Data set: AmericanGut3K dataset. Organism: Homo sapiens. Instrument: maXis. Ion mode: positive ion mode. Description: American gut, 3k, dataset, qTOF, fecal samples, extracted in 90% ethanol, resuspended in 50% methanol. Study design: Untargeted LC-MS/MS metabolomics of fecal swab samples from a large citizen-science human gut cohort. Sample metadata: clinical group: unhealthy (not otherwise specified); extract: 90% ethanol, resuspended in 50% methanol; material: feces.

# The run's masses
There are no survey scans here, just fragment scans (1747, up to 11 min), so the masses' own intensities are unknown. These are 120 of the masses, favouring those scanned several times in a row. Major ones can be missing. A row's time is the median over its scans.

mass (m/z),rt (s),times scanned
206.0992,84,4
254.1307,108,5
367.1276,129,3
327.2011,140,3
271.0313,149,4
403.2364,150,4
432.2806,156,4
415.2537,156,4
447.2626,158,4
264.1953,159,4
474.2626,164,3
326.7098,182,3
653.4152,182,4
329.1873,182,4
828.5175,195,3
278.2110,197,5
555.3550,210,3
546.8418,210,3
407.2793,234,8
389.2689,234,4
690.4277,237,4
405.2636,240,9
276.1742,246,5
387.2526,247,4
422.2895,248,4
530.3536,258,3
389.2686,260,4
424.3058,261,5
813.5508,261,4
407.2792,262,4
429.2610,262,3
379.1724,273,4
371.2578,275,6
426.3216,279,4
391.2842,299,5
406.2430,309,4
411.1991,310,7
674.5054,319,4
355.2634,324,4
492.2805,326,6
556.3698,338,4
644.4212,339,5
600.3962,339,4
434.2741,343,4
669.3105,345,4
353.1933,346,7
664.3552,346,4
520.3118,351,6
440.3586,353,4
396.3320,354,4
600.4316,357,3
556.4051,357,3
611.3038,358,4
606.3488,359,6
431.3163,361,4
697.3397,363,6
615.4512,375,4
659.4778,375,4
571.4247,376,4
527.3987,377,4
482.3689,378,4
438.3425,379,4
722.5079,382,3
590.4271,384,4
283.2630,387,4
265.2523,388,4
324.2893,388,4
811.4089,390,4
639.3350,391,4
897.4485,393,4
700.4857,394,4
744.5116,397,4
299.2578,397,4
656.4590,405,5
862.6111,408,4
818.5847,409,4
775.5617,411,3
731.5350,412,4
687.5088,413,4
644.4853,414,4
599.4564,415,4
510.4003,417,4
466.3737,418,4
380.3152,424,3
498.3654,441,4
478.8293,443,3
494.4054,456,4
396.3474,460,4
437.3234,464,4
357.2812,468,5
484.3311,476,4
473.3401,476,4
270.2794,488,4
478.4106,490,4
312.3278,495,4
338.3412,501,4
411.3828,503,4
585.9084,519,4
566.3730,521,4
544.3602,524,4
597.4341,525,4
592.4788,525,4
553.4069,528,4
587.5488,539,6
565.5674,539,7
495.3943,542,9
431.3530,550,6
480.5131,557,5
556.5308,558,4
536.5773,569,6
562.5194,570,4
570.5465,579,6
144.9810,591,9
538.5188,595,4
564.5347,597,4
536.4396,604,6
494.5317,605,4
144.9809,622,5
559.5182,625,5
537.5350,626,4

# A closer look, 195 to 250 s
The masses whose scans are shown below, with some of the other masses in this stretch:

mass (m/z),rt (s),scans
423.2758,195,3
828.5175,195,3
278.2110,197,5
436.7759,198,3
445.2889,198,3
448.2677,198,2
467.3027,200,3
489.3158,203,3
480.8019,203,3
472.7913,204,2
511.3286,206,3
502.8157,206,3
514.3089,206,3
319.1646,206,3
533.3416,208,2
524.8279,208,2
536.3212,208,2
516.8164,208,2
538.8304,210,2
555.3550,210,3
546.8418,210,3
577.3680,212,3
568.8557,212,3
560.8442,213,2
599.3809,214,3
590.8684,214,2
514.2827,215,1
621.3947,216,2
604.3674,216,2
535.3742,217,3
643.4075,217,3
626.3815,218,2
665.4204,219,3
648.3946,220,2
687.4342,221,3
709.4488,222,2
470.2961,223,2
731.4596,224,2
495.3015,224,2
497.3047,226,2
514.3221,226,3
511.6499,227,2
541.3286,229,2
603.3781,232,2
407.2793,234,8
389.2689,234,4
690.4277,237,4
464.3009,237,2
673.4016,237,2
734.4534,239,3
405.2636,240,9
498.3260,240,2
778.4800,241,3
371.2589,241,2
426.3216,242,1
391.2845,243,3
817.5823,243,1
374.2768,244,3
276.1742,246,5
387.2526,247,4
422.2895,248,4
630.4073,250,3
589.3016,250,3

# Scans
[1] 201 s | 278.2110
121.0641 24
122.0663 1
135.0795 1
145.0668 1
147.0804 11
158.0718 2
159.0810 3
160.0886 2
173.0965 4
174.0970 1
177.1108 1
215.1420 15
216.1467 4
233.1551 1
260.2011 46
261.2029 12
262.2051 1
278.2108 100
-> Putatively Venlafaxine (C17H27NO2, [M+H]+): COc1ccc(C(CN(C)C)C2(O)CCCCC2)cc1 A positional isomer or stereoisomer could give the same spectrum.
Fragment ions:
- m/z 121.0641 C8H9O+
- m/z 135.0795 C9H11O+
- m/z 147.0804 C10H11O+
- m/z 215.1420 C15H19O+
- m/z 260.2011 C17H26NO+ loss of H2O
- m/z 278.2108 C17H28NO2+ (precursor)

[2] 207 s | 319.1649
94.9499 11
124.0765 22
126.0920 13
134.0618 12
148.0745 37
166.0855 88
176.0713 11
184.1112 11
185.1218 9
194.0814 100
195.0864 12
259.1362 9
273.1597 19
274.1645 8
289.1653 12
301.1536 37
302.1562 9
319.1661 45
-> Likely formula C17H22N2O4 ([M+H]+, ion C17H23N2O4+). Estimated probability 0.90.
Fragment ions:
- m/z 124.0765 C7H10NO+
- m/z 126.0920 C7H12NO+
- m/z 148.0745 C9H10NO+
- m/z 166.0855 C9H12NO2+
- m/z 176.0713 C10H10NO2+
- m/z 184.1112 C13H14N+
- m/z 194.0814 C10H12NO3+
- m/z 273.1597 C16H21N2O2+ loss of CH2O2
- m/z 301.1536 C17H21N2O3+ loss of H2O
- m/z 319.1661 C17H23N2O4+ (precursor)

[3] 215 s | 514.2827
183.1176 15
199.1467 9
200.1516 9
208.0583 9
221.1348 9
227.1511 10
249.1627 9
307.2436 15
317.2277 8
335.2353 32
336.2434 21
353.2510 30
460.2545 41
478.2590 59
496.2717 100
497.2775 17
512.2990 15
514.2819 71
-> Likely formula C26H43NO7S ([M+H]+, ion C26H44NO7S+). Estimated probability 0.78.
Fragment ions:
- m/z 183.1176 C14H15+
- m/z 199.1467 C15H19+
- m/z 221.1348 C14H21S+
- m/z 249.1627 C19H21+
- m/z 307.2436 C20H35S+
- m/z 335.2353 C24H31O+
- m/z 336.2434 C24H32O+•
- m/z 478.2590 C26H40NO5S+ loss of 2 H2O
- m/z 496.2717 C26H42NO6S+ loss of H2O
- m/z 514.2819 C26H44NO7S+ (precursor)
Candidates for C26H43NO7S [M+H]+, with the chance of each:
- 7-oxo-taurodeoxycholate, CC(CCC(=O)NCCS(=O)(=O)O)C1CCC2C3C(=O)CC4CC(O)CCC4(C)C3CC(O)C12C (0.38)
- CC(CCC(=O)C(CN)S(=O)(=O)O)C1CCC2C3C(=O)CC4CC(O)CCC4(C)C3CC(O)C12C (0.04)
- none of these (0.58)

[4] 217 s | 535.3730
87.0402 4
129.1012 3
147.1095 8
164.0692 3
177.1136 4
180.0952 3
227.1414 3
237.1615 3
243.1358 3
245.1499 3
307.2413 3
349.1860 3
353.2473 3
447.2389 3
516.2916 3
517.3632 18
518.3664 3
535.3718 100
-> Ion formula probably C30H51N2O6+. A better scan would help confirm this.

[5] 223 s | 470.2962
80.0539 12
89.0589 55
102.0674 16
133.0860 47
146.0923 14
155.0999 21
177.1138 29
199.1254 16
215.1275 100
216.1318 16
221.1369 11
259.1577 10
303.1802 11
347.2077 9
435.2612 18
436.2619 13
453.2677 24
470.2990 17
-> The ion is C21H44NO10+. Estimated probability 0.95.
Fragment ions:
- m/z 89.0589 C4H9O2+
- m/z 133.0860 C6H13O3+
- m/z 215.1275 C11H19O4+
- m/z 221.1369 C10H21O5+
- m/z 453.2677 C21H41O10+ loss of NH3
- m/z 470.2990 C21H44NO10+ (precursor)

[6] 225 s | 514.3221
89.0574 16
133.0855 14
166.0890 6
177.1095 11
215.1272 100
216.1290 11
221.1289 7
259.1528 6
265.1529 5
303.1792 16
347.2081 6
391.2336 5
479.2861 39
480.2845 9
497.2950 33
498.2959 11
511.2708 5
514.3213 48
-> Likely formula C23H44O11 ([M+NH4]+, ion C23H48NO11+). Estimated probability 0.93.
Fragment ions:
- m/z 133.0855 C6H13O3+
- m/z 215.1272 C11H19O4+
- m/z 259.1528 C13H23O5+
- m/z 479.2861 C23H43O10+ loss of H2O + NH3
- m/z 497.2950 C23H45O11+ loss of NH3
- m/z 514.3213 C23H48NO11+ (precursor)
Candidates for C23H44O11 [M+NH4]+, with the chance of each:
- O=C(O)CCCCCCCC(=O)OCCOCCOCCOCCOCCOCCOCCO (in silico) (0.20)
- none of these (0.80)

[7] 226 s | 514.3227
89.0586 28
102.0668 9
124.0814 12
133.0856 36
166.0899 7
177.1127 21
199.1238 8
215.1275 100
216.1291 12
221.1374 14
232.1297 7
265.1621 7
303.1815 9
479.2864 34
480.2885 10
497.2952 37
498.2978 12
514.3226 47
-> Likely formula C23H44O11 ([M+NH4]+, ion C23H48NO11+). Estimated probability 0.91.
Fragment ions:
- m/z 89.0586 C4H9O2+
- m/z 133.0856 C6H13O3+
- m/z 215.1275 C11H19O4+
- m/z 221.1374 C10H21O5+
- m/z 479.2864 C23H43O10+ loss of H2O + NH3
- m/z 497.2952 C23H45O11+ loss of NH3
- m/z 514.3226 C23H48NO11+ (precursor)
Candidates for C23H44O11 [M+NH4]+, with the chance of each:
- O=C(O)CCCCCCCC(=O)OCCOCCOCCOCCOCCOCCOCCO (in silico) (0.20)
- none of these (0.80)

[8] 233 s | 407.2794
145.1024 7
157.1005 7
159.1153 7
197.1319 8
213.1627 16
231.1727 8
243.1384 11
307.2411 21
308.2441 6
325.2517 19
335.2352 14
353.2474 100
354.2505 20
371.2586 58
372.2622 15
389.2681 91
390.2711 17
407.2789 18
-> C24H38O5, [M+H]+: 3-alpha-7-beta-12-keto or an isomer (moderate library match). CC(CCC(=O)O)C1CCC2C3C(O)CC4CC(O)CCC4(C)C3CC(=O)C12C.
Fragment ions:
- m/z 157.1005 C12H13+
- m/z 197.1319 C15H17+
- m/z 213.1627 C16H21+
- m/z 231.1727 C16H23O+
- m/z 307.2411 C23H31+
- m/z 325.2517 C23H33O+
- m/z 353.2474 C24H33O2+ loss of 3 H2O
- m/z 371.2586 C24H35O3+ loss of 2 H2O
- m/z 389.2681 C24H37O4+ loss of H2O
- m/z 407.2789 C24H39O5+ (precursor)

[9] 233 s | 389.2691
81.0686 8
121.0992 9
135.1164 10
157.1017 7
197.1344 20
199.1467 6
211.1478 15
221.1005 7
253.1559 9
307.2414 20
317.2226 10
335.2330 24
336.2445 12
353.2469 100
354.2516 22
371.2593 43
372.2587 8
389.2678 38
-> Elutes with scan 8, and together they fit one molecule, C24H38O5, as [M+H]+ there and [M+H-H2O]+ here. So this ion is probably C24H37O4+.
Fragment ions:
- m/z 135.1164 C10H15+
- m/z 157.1017 C12H13+
- m/z 199.1467 C15H19+
- m/z 211.1478 C16H19+
- m/z 307.2414 C23H31+
- m/z 336.2445 C24H32O+•
- m/z 353.2469 C24H33O2+ loss of 2 H2O
- m/z 371.2593 C24H35O3+ loss of H2O
- m/z 389.2678 C24H37O4+ (precursor)

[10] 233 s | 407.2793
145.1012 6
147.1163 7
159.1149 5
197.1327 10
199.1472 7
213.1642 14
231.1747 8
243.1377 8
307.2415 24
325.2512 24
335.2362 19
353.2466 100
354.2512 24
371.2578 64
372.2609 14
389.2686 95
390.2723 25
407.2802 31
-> [M+H]+ of C24H38O5. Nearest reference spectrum 3-alpha-7-beta-12-keto, CC(CCC(=O)O)C1CCC2C3C(O)CC4CC(O)CCC4(C)C3CC(=O)C12C; the fit is partial, so an isomer is as likely.
Fragment ions:
- m/z 145.1012 C11H13+
- m/z 147.1163 C11H15+
- m/z 197.1327 C15H17+
- m/z 199.1472 C15H19+
- m/z 213.1642 C16H21+
- m/z 231.1747 C16H23O+
- m/z 307.2415 C23H31+
- m/z 325.2512 C23H33O+
- m/z 335.2362 C24H31O+
- m/z 353.2466 C24H33O2+ loss of 3 H2O
- m/z 371.2578 C24H35O3+ loss of 2 H2O
- m/z 389.2686 C24H37O4+ loss of H2O
- m/z 407.2802 C24H39O5+ (precursor)

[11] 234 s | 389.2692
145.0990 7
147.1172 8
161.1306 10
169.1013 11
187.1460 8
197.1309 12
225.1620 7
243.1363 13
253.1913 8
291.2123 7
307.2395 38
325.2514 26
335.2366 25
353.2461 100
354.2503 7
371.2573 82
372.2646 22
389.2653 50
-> Elutes with scan 8, and together they fit one molecule, C24H38O5, as [M+H]+ there and [M+H-H2O]+ here. The ion is then C24H37O4+.
Fragment ions:
- m/z 147.1172 C11H15+
- m/z 169.1013 C13H13+
- m/z 197.1309 C15H17+
- m/z 225.1620 C17H21+
- m/z 243.1363 C16H19O2+
- m/z 307.2395 C23H31+
- m/z 325.2514 C23H33O+ loss of CH2O2 + H2O
- m/z 335.2366 C24H31O+ loss of 3 H2O
- m/z 353.2461 C24H33O2+ loss of 2 H2O
- m/z 371.2573 C24H35O3+ loss of H2O
- m/z 372.2646 C24H36O3+•
- m/z 389.2653 C24H37O4+ (precursor)

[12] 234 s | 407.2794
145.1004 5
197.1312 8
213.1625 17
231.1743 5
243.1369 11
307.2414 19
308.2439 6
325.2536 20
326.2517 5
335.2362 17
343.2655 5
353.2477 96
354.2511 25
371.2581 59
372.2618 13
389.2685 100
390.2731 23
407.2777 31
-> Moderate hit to 3-alpha-7-beta-12-keto, CC(CCC(=O)O)C1CCC2C3C(O)CC4CC(O)CCC4(C)C3CC(=O)C12C; C24H38O5 as [M+H]+. The formula is firmer than the structure. The isomer 7-Ketodeoxycholic acid (CC(CCC(=O)O)C1CCC2C3C(=O)CC4CC(O)CCC4(C)C3CC(O)C12C) fits about as well.
Fragment ions:
- m/z 145.1004 C11H13+
- m/z 197.1312 C15H17+
- m/z 213.1625 C16H21+
- m/z 231.1743 C16H23O+
- m/z 307.2414 C23H31+
- m/z 325.2536 C23H33O+
- m/z 335.2362 C24H31O+
- m/z 353.2477 C24H33O2+ loss of 3 H2O
- m/z 371.2581 C24H35O3+ loss of 2 H2O
- m/z 389.2685 C24H37O4+ loss of H2O
- m/z 407.2777 C24H39O5+ (precursor)

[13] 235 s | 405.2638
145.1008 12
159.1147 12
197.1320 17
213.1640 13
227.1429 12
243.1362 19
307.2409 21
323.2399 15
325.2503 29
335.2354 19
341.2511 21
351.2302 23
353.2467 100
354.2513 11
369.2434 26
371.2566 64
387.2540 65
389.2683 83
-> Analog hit: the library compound | C=CCCCCOC(=O)CCC(C)C1CCC2C3C(O)CC4CC(O)CCC4(C)C3CC(=O)C12C | [M+H]+ | delta -84.0939 | -C6H12. 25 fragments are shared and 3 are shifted. That gives C24H36O5 ([M+H]+). The link is tentative.
Fragment ions:
- m/z 145.1008 C11H13+
- m/z 197.1320 C15H17+
- m/z 213.1640 C16H21+
- m/z 227.1429 C16H19O+
- m/z 243.1362 C16H19O2+
- m/z 307.2409 C23H31+
- m/z 325.2503 C23H33O+ loss of CH4O4
- m/z 351.2302 C24H31O2+ loss of 3 H2O
- m/z 369.2434 C24H33O3+ loss of 2 H2O
- m/z 387.2540 C24H35O4+ loss of H2O

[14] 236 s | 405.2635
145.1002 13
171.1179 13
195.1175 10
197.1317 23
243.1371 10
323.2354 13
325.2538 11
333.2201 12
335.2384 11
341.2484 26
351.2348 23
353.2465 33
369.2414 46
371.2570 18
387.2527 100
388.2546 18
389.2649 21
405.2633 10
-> The ion is C24H37O5+. Estimated probability 1.00.
Fragment ions:
- m/z 145.1002 C11H13+
- m/z 195.1175 C15H15+
- m/z 197.1317 C15H17+
- m/z 243.1371 C16H19O2+
- m/z 323.2354 C23H31O+
- m/z 325.2538 C23H33O+ loss of CH4O4
- m/z 333.2201 C24H29O+
- m/z 341.2484 C23H33O2+ loss of CH2O2 + H2O
- m/z 369.2414 C24H33O3+ loss of 2 H2O
- m/z 387.2527 C24H35O4+ loss of H2O
- m/z 405.2633 C24H37O5+ (precursor)

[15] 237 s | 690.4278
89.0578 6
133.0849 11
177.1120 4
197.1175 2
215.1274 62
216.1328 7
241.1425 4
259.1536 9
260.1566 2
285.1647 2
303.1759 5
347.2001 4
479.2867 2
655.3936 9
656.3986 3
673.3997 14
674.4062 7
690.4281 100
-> Likely formula C31H60O15 ([M+NH4]+, ion C31H64NO15+). Estimated probability 0.93.
Fragment ions:
- m/z 133.0849 C6H13O3+
- m/z 215.1274 C11H19O4+
- m/z 241.1425 C13H21O4+
- m/z 259.1536 C13H23O5+
- m/z 347.2001 C24H27O2+
- m/z 673.3997 C31H61O15+ loss of NH3
- m/z 690.4281 C31H64NO15+ (precursor)
Candidates for C31H60O15 [M+NH4]+, with the chance of each:
- O=C(O)CCCCCCCC(=O)OCCOCCOCCOCCOCCOCCOCCOCCOCCOCCOCCO (in silico) (0.19)
- none of these (0.81)

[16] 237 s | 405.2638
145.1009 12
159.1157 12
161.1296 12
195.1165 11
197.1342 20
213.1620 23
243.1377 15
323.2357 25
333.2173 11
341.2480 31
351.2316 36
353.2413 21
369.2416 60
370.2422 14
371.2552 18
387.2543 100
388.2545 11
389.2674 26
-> The ion is C24H37O5+. Estimated probability 1.00.
Fragment ions:
- m/z 145.1009 C11H13+
- m/z 159.1157 C12H15+
- m/z 195.1165 C15H15+
- m/z 213.1620 C16H21+
- m/z 243.1377 C16H19O2+
- m/z 323.2357 C23H31O+
- m/z 341.2480 C23H33O2+ loss of CH2O2 + H2O
- m/z 351.2316 C24H31O2+ loss of 3 H2O
- m/z 369.2416 C24H33O3+ loss of 2 H2O
- m/z 387.2543 C24H35O4+ loss of H2O

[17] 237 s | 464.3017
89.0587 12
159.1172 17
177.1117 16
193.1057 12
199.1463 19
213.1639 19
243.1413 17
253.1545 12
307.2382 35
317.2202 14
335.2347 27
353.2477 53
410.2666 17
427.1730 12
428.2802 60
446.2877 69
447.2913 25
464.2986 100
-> Likely formula C26H41NO6 ([M+H]+, ion C26H42NO6+). Estimated probability 0.91.
Fragment ions:
- m/z 159.1172 C12H15+
- m/z 193.1057 C8H17O5+
- m/z 213.1639 C16H21+
- m/z 335.2347 C24H31O+
- m/z 353.2477 C24H33O2+
- m/z 410.2666 C26H36NO3+ loss of 3 H2O
- m/z 428.2802 C26H38NO4+ loss of 2 H2O
- m/z 446.2877 C26H40NO5+ loss of H2O
- m/z 464.2986 C26H42NO6+ (precursor)
Candidates for C26H41NO6 [M+H]+, with the chance of each:
- CC(CCC(=O)NCC(=O)O)C1CCC2C3C(O)CC4CC(O)CCC4(C)C3CC(=O)C12C (in silico) (0.20)
- none of these (0.80)

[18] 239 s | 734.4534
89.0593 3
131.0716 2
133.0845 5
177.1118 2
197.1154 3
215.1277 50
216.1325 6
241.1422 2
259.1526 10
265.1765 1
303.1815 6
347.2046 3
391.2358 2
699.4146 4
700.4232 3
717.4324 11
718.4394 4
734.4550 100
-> Likely formula C33H64O16 ([M+NH4]+, ion C33H68NO16+). Estimated probability 0.93.
Fragment ions:
- m/z 89.0593 C4H9O2+
- m/z 215.1277 C11H19O4+
- m/z 241.1422 C13H21O4+
- m/z 259.1526 C13H23O5+
- m/z 347.2046 C17H31O7+
- m/z 699.4146 C33H63O15+ loss of H2O + NH3
- m/z 734.4550 C33H68NO16+ (precursor)
Candidates for C33H64O16 [M+NH4]+, with the chance of each:
- O=C(O)CCCCCCCC(=O)OCCOCCOCCOCCOCCOCCOCCOCCOCCOCCOCCOCCO (in silico) (0.19)
- none of these (0.81)

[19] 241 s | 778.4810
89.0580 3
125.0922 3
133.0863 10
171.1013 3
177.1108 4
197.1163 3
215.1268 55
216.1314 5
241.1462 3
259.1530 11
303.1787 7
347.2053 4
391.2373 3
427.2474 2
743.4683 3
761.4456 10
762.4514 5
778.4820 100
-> Likely formula C35H68O17 ([M+NH4]+, ion C35H72NO17+). Estimated probability 0.94.
Fragment ions:
- m/z 133.0863 C6H13O3+
- m/z 171.1013 C9H15O3+
- m/z 197.1163 C11H17O3+
- m/z 215.1268 C11H19O4+
- m/z 259.1530 C13H23O5+
- m/z 303.1787 C15H27O6+
- m/z 347.2053 C17H31O7+
- m/z 427.2474 C26H35O5+
- m/z 778.4820 C35H72NO17+ (precursor)
Candidates for C35H68O17 [M+NH4]+, with the chance of each:
- O=C(O)CCCCCCCC(=O)OCCOCCOCCOCCOCCOCCOCCOCCOCCOCCOCCOCCOCCO (in silico) (0.20)
- none of these (0.80)

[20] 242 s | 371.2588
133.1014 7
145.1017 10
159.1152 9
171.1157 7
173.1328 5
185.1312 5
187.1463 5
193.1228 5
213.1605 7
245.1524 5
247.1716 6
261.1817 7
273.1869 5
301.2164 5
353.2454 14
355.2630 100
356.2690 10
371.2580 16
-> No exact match. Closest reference: Cygnocholic acid, CC(CCC(=O)O)C1CC(O)C2C3C(O)CC4CC(O)CCC4(C)C3CCC12C ([M+H-2H2O]+ 373.2737), shifted by -2.0157 (-H2). 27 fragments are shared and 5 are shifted. That gives C24H35O3+. The formula is firmer than the structure.
Fragment ions:
- m/z 133.1014 C10H13+
- m/z 145.1017 C11H13+
- m/z 171.1157 C13H15+
- m/z 173.1328 C13H17+
- m/z 185.1312 C14H17+
- m/z 193.1228 C12H17O2+
- m/z 245.1524 C16H21O2+
- m/z 301.2164 C20H29O2+ loss of C4H6O
- m/z 353.2454 C24H33O2+ loss of H2O
- m/z 371.2580 C24H35O3+ (precursor)

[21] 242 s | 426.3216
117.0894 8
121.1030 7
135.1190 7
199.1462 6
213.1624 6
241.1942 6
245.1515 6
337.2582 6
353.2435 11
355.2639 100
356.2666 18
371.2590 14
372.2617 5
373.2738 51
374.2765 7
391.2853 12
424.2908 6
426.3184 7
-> [M+NH4]+ of C24H40O5; probably cholic acid, CC(CCC(=O)O)C1CCC2C3C(O)CC4CC(O)CCC4(C)C3CC(O)C12C or a near isomer. Estimated probability 0.78.
Fragment ions:
- m/z 213.1624 C16H21+
- m/z 355.2639 C24H35O2+
- m/z 373.2738 C24H37O3+ loss of 2 H2O + NH3
- m/z 391.2853 C24H39O4+ loss of H2O + NH3
- m/z 426.3184 C24H44NO5+ (precursor)
Candidates for C24H40O5 [M+NH4]+, with the chance of each:
- cholic acid, CC(CCC(=O)O)C1CCC2C3C(O)CC4CC(O)CCC4(C)C3CC(O)C12C (0.05)
- avicholic acid, CC(CCC(=O)O)C1C(O)CC2C3C(O)CC4CC(O)CCC4(C)C3CCC21C (0.05)
- 1,3,12-Trihydroxycholan-24-oic acid, CC(CCC(=O)O)C1CCC2C3CCC4CC(O)CC(O)C4(C)C3CC(O)C12C (0.05)
- CC(CCC(=O)O)C1CCC2C3C(O)CC4CC(O)CCC4(C)C3C(O)CC12C (0.05)
- 3a,4b,12a-Trihydroxy-5b-cholanoic acid, CC(CCC(=O)O)C1CCC2C3CCC4C(O)C(O)CCC4(C)C3CC(O)C12C (0.05)
- none of these (0.75)

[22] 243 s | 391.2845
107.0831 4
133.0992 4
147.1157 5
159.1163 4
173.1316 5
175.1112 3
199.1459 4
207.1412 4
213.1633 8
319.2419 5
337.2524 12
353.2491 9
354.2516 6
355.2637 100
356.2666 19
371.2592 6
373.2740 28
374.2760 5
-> Appears at about the same time as scan 21, and the two masses fit one molecule, C24H40O5, as [M+NH4]+ there and [M+H-H2O]+ here. So this ion is probably C24H39O4+.
Fragment ions:
- m/z 147.1157 C11H15+
- m/z 173.1316 C13H17+
- m/z 213.1633 C16H21+
- m/z 319.2419 C24H31+
- m/z 337.2524 C24H33O+ loss of 3 H2O
- m/z 355.2637 C24H35O2+ loss of 2 H2O
- m/z 373.2740 C24H37O3+ loss of H2O

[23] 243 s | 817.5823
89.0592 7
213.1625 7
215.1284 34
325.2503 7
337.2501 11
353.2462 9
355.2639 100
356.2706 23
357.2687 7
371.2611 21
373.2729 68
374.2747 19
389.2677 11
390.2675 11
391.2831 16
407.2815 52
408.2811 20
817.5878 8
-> Comes out with scan 21, and together they fit one molecule, C24H40O5, as [M+NH4]+ there and [2M+H]+ here. [2M+H]+ of C24H40O5; probably cholic acid, CC(CCC(=O)O)C1CCC2C3C(O)CC4CC(O)CCC4(C)C3CC(O)C12C or a near isomer. Another ion of the same compound would help confirm this. Estimated probability 0.71.
Fragment ions:
- m/z 213.1625 C16H21+
- m/z 215.1284 C11H19O4+
- m/z 325.2503 C23H33O+
- m/z 337.2501 C24H33O+
- m/z 353.2462 C24H33O2+
- m/z 355.2639 C24H35O2+
- m/z 356.2706 C24H36O2+•
- m/z 373.2729 C24H37O3+
- m/z 389.2677 C24H37O4+
- m/z 391.2831 C24H39O4+
- m/z 408.2811 C31H36+•
- m/z 817.5878 C48H81O10+ (precursor)

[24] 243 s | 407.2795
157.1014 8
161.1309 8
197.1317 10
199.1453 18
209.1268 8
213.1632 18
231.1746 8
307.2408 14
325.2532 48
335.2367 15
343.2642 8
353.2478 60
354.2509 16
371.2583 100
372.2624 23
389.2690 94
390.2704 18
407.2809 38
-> Formula C24H38O5, ion [M+H]+. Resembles 3-alpha-7-beta-12-keto (CC(CCC(=O)O)C1CCC2C3C(O)CC4CC(O)CCC4(C)C3CC(=O)C12C) but not peak for peak; possibly an isomer.
Fragment ions:
- m/z 157.1014 C12H13+
- m/z 197.1317 C15H17+
- m/z 213.1632 C16H21+
- m/z 231.1746 C16H23O+
- m/z 307.2408 C23H31+
- m/z 325.2532 C23H33O+
- m/z 335.2367 C24H31O+
- m/z 343.2642 C23H35O2+ loss of CH2O2 + H2O
- m/z 353.2478 C24H33O2+ loss of 3 H2O
- m/z 371.2583 C24H35O3+ loss of 2 H2O
- m/z 389.2690 C24H37O4+ loss of H2O
- m/z 407.2809 C24H39O5+ (precursor)

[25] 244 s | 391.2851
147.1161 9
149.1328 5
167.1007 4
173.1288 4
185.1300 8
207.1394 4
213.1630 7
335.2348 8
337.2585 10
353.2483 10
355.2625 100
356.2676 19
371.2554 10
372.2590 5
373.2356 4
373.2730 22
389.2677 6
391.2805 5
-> Appears at about the same time as scan 21, and together they fit one molecule, C24H40O5, as [M+NH4]+ there and [M+H-H2O]+ here. So this ion is probably C24H39O4+.
Fragment ions:
- m/z 147.1161 C11H15+
- m/z 149.1328 C11H17+
- m/z 213.1630 C16H21+
- m/z 355.2625 C24H35O2+ loss of 2 H2O
- m/z 373.2730 C24H37O3+ loss of H2O
- m/z 391.2805 C24H39O4+ (precursor)

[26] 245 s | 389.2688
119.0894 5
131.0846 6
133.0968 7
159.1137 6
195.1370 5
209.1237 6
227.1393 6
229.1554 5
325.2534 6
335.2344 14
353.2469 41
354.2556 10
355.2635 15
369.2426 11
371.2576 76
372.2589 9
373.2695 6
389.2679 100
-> This mass peaks at the same time as that of scan 8, and the two masses fit one molecule, C24H38O5, as [M+H]+ there and [M+H-H2O]+ here. So this ion is probably C24H37O4+.
Fragment ions:
- m/z 131.0846 C10H11+
- m/z 195.1370 C12H19O2+
- m/z 325.2534 C23H33O+ loss of CH2O2 + H2O
- m/z 335.2344 C24H31O+ loss of 3 H2O
- m/z 353.2469 C24H33O2+ loss of 2 H2O
- m/z 354.2556 C24H34O2+•
- m/z 371.2576 C24H35O3+ loss of H2O
- m/z 389.2679 C24H37O4+ (precursor)

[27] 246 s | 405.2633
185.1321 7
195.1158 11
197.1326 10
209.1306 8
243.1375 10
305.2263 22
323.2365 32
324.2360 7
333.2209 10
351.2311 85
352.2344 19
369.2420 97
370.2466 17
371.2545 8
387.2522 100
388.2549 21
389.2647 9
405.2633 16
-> Neutral formula C24H36O5 ([M+H]+); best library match 3a-7,12-diketo-cholanic-acid, SMILES CC(CCC(=O)O)C1CCC2C3C(=O)CC4CC(O)CCC4(C)C3CC(=O)C12C.
Fragment ions:
- m/z 185.1321 C14H17+
- m/z 195.1158 C15H15+
- m/z 197.1326 C15H17+
- m/z 243.1375 C16H19O2+
- m/z 305.2263 C23H29+
- m/z 323.2365 C23H31O+
- m/z 333.2209 C24H29O+
- m/z 351.2311 C24H31O2+ loss of 3 H2O
- m/z 369.2420 C24H33O3+ loss of 2 H2O
- m/z 387.2522 C24H35O4+ loss of H2O
- m/z 405.2633 C24H37O5+ (precursor)

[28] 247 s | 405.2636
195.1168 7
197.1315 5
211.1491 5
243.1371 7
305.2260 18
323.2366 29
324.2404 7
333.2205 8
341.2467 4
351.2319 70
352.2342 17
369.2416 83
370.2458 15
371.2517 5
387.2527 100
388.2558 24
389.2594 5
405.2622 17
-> Level 2: 3a-7,12-diketo-cholanic-acid | C24H36O5 | [M+H]+ | CC(CCC(=O)O)C1CCC2C3C(=O)CC4CC(O)CCC4(C)C3CC(=O)C12C.
Fragment ions:
- m/z 195.1168 C15H15+
- m/z 197.1315 C15H17+
- m/z 211.1491 C16H19+
- m/z 243.1371 C16H19O2+
- m/z 305.2260 C23H29+
- m/z 323.2366 C23H31O+
- m/z 333.2205 C24H29O+
- m/z 341.2467 C23H33O2+ loss of CH2O2 + H2O
- m/z 351.2319 C24H31O2+ loss of 3 H2O
- m/z 369.2416 C24H33O3+ loss of 2 H2O
- m/z 387.2527 C24H35O4+ loss of H2O
- m/z 405.2622 C24H37O5+ (precursor)

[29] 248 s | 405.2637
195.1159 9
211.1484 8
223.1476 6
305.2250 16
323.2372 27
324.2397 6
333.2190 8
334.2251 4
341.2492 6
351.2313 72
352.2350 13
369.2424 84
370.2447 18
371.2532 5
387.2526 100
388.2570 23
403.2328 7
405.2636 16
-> [M+H]+, C24H36O5, CC(CCC(=O)O)C1CCC2C3C(=O)CC4CC(O)CCC4(C)C3CC(=O)C12C, 3a-7,12-diketo-cholanic-acid [level 2].
Fragment ions:
- m/z 195.1159 C15H15+
- m/z 211.1484 C16H19+
- m/z 305.2250 C23H29+
- m/z 323.2372 C23H31O+
- m/z 333.2190 C24H29O+
- m/z 351.2313 C24H31O2+ loss of 3 H2O
- m/z 369.2424 C24H33O3+ loss of 2 H2O
- m/z 387.2526 C24H35O4+ loss of H2O
- m/z 405.2636 C24H37O5+ (precursor)

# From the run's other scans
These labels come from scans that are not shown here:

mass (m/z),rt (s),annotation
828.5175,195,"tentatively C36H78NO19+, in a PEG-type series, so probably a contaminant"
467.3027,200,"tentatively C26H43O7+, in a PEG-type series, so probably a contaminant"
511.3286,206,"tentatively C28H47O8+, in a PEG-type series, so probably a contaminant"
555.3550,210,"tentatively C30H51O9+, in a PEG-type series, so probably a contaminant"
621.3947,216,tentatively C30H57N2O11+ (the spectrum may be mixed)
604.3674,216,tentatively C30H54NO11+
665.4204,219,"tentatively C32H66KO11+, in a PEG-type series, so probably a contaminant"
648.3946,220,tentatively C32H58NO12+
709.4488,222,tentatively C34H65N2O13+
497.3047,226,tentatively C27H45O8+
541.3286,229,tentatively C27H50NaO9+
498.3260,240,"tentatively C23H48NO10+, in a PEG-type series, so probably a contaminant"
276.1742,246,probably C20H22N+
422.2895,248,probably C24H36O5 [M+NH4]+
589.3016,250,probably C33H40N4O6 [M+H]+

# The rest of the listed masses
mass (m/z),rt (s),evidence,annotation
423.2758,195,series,"probably an ethoxylated polymer, one of a series 44.026 Da apart in neutral mass"
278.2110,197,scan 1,"putatively Venlafaxine, C17H27NO2 [M+H]+"
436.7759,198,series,"probably an ethoxylated polymer, one of a series 44.026 Da apart in neutral mass"
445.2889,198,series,"probably an ethoxylated polymer, one of a series 44.026 Da apart in neutral mass"
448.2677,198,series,"probably an ethoxylated polymer, one of a series 44.026 Da apart in neutral mass"
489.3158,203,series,"probably an ethoxylated polymer, one of a series 44.026 Da apart in neutral mass"
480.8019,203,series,"probably an ethoxylated polymer, one of a series 44.026 Da apart in neutral mass"
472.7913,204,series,"probably an ethoxylated polymer, one of a series 44.026 Da apart in neutral mass"
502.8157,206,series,"probably an ethoxylated polymer, one of a series 44.026 Da apart in neutral mass"
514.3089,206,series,"probably an ethoxylated polymer, one of a series 44.026 Da apart in neutral mass"
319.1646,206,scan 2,probably C17H22N2O4 [M+H]+
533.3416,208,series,"probably an ethoxylated polymer, one of a series 44.026 Da apart in neutral mass"
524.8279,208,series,"probably an ethoxylated polymer, one of a series 44.026 Da apart in neutral mass"
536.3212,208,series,"probably an ethoxylated polymer, one of a series 44.026 Da apart in neutral mass"
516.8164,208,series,"probably an ethoxylated polymer, one of a series 44.026 Da apart in neutral mass"
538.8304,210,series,"probably an ethoxylated polymer, one of a series 44.026 Da apart in neutral mass"
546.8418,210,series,"probably an ethoxylated polymer, one of a series 44.026 Da apart in neutral mass"
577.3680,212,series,"probably an ethoxylated polymer, one of a series 44.026 Da apart in neutral mass"
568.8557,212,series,"probably an ethoxylated polymer, one of a series 44.026 Da apart in neutral mass"
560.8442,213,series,"probably an ethoxylated polymer, one of a series 44.026 Da apart in neutral mass"
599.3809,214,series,"probably an ethoxylated polymer, one of a series 44.026 Da apart in neutral mass"
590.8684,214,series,"probably an ethoxylated polymer, one of a series 44.026 Da apart in neutral mass"
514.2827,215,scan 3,probably C26H43NO7S [M+H]+
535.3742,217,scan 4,tentatively C30H51N2O6+
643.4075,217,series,"probably an ethoxylated polymer, one of a series 44.026 Da apart in neutral mass"
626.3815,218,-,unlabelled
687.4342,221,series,"probably an ethoxylated polymer, one of a series 44.026 Da apart in neutral mass"
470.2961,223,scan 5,C21H44NO10+
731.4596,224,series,"probably an ethoxylated polymer, one of a series 44.026 Da apart in neutral mass"
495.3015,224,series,"probably an ethoxylated polymer, one of a series 44.026 Da apart in neutral mass"
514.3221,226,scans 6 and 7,probably C23H44O11 [M+NH4]+
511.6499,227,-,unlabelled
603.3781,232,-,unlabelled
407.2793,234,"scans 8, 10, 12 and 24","tentatively 3-alpha-7-beta-12-keto or an isomer, C24H38O5 [M+H]+"
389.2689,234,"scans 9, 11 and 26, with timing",probably [M+H-H2O]+ of the molecule that gives 407.2793 (tentatively 3-alpha-7-beta-12-keto or an isomer)
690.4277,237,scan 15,"probably C31H60O15 [M+NH4]+, in a PEG-type series, so probably a contaminant"
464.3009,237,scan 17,probably C26H41NO6 [M+H]+
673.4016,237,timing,"probably [M+H]+ of the molecule that gives 690.4277 (C31H60O15), in a PEG-type series, so probably a contaminant"
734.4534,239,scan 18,"probably C33H64O16 [M+NH4]+, in a PEG-type series, so probably a contaminant"
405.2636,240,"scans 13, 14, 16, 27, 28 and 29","putatively 3a-7,12-diketo-cholanic-acid, C24H36O5 [M+H]+"
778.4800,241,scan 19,"probably C35H68O17 [M+NH4]+, in a PEG-type series, so probably a contaminant"
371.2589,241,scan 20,C24H35O3+
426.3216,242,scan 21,"likely cholic acid or an isomer, C24H40O5 [M+NH4]+"
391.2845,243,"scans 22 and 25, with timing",probably [M+H-H2O]+ of the molecule that gives 426.3216 (likely cholic acid or an isomer)
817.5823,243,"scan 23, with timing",probably [2M+H]+ of the molecule that gives 426.3216 (likely cholic acid or an isomer)
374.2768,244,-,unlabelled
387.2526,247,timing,probably [M+H-H2O]+ of the molecule that gives 422.2895 (C24H36O5)
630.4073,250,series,"probably an ethoxylated polymer, one of a series 44.026 Da apart in neutral mass"

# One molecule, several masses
- At 234 s, 2 masses probably come from one molecule, tentatively 3-alpha-7-beta-12-keto or an isomer (C24H38O5): 407.2793 [M+H]+ and 389.2689 [M+H-H2O]+.
- At 237 s, 2 masses probably come from one molecule, C31H60O15, in a PEG-type series, so probably a contaminant: 690.4277 [M+NH4]+ and 673.4016 [M+H]+.
- At 242 s, 3 masses probably come from one molecule, likely cholic acid or an isomer (C24H40O5): 426.3216 [M+NH4]+, 391.2845 [M+H-H2O]+ and 817.5823 [2M+H]+.
- At 248 s, 2 masses probably come from one molecule, C24H36O5: 422.2895 [M+NH4]+ and 387.2526 [M+H-H2O]+.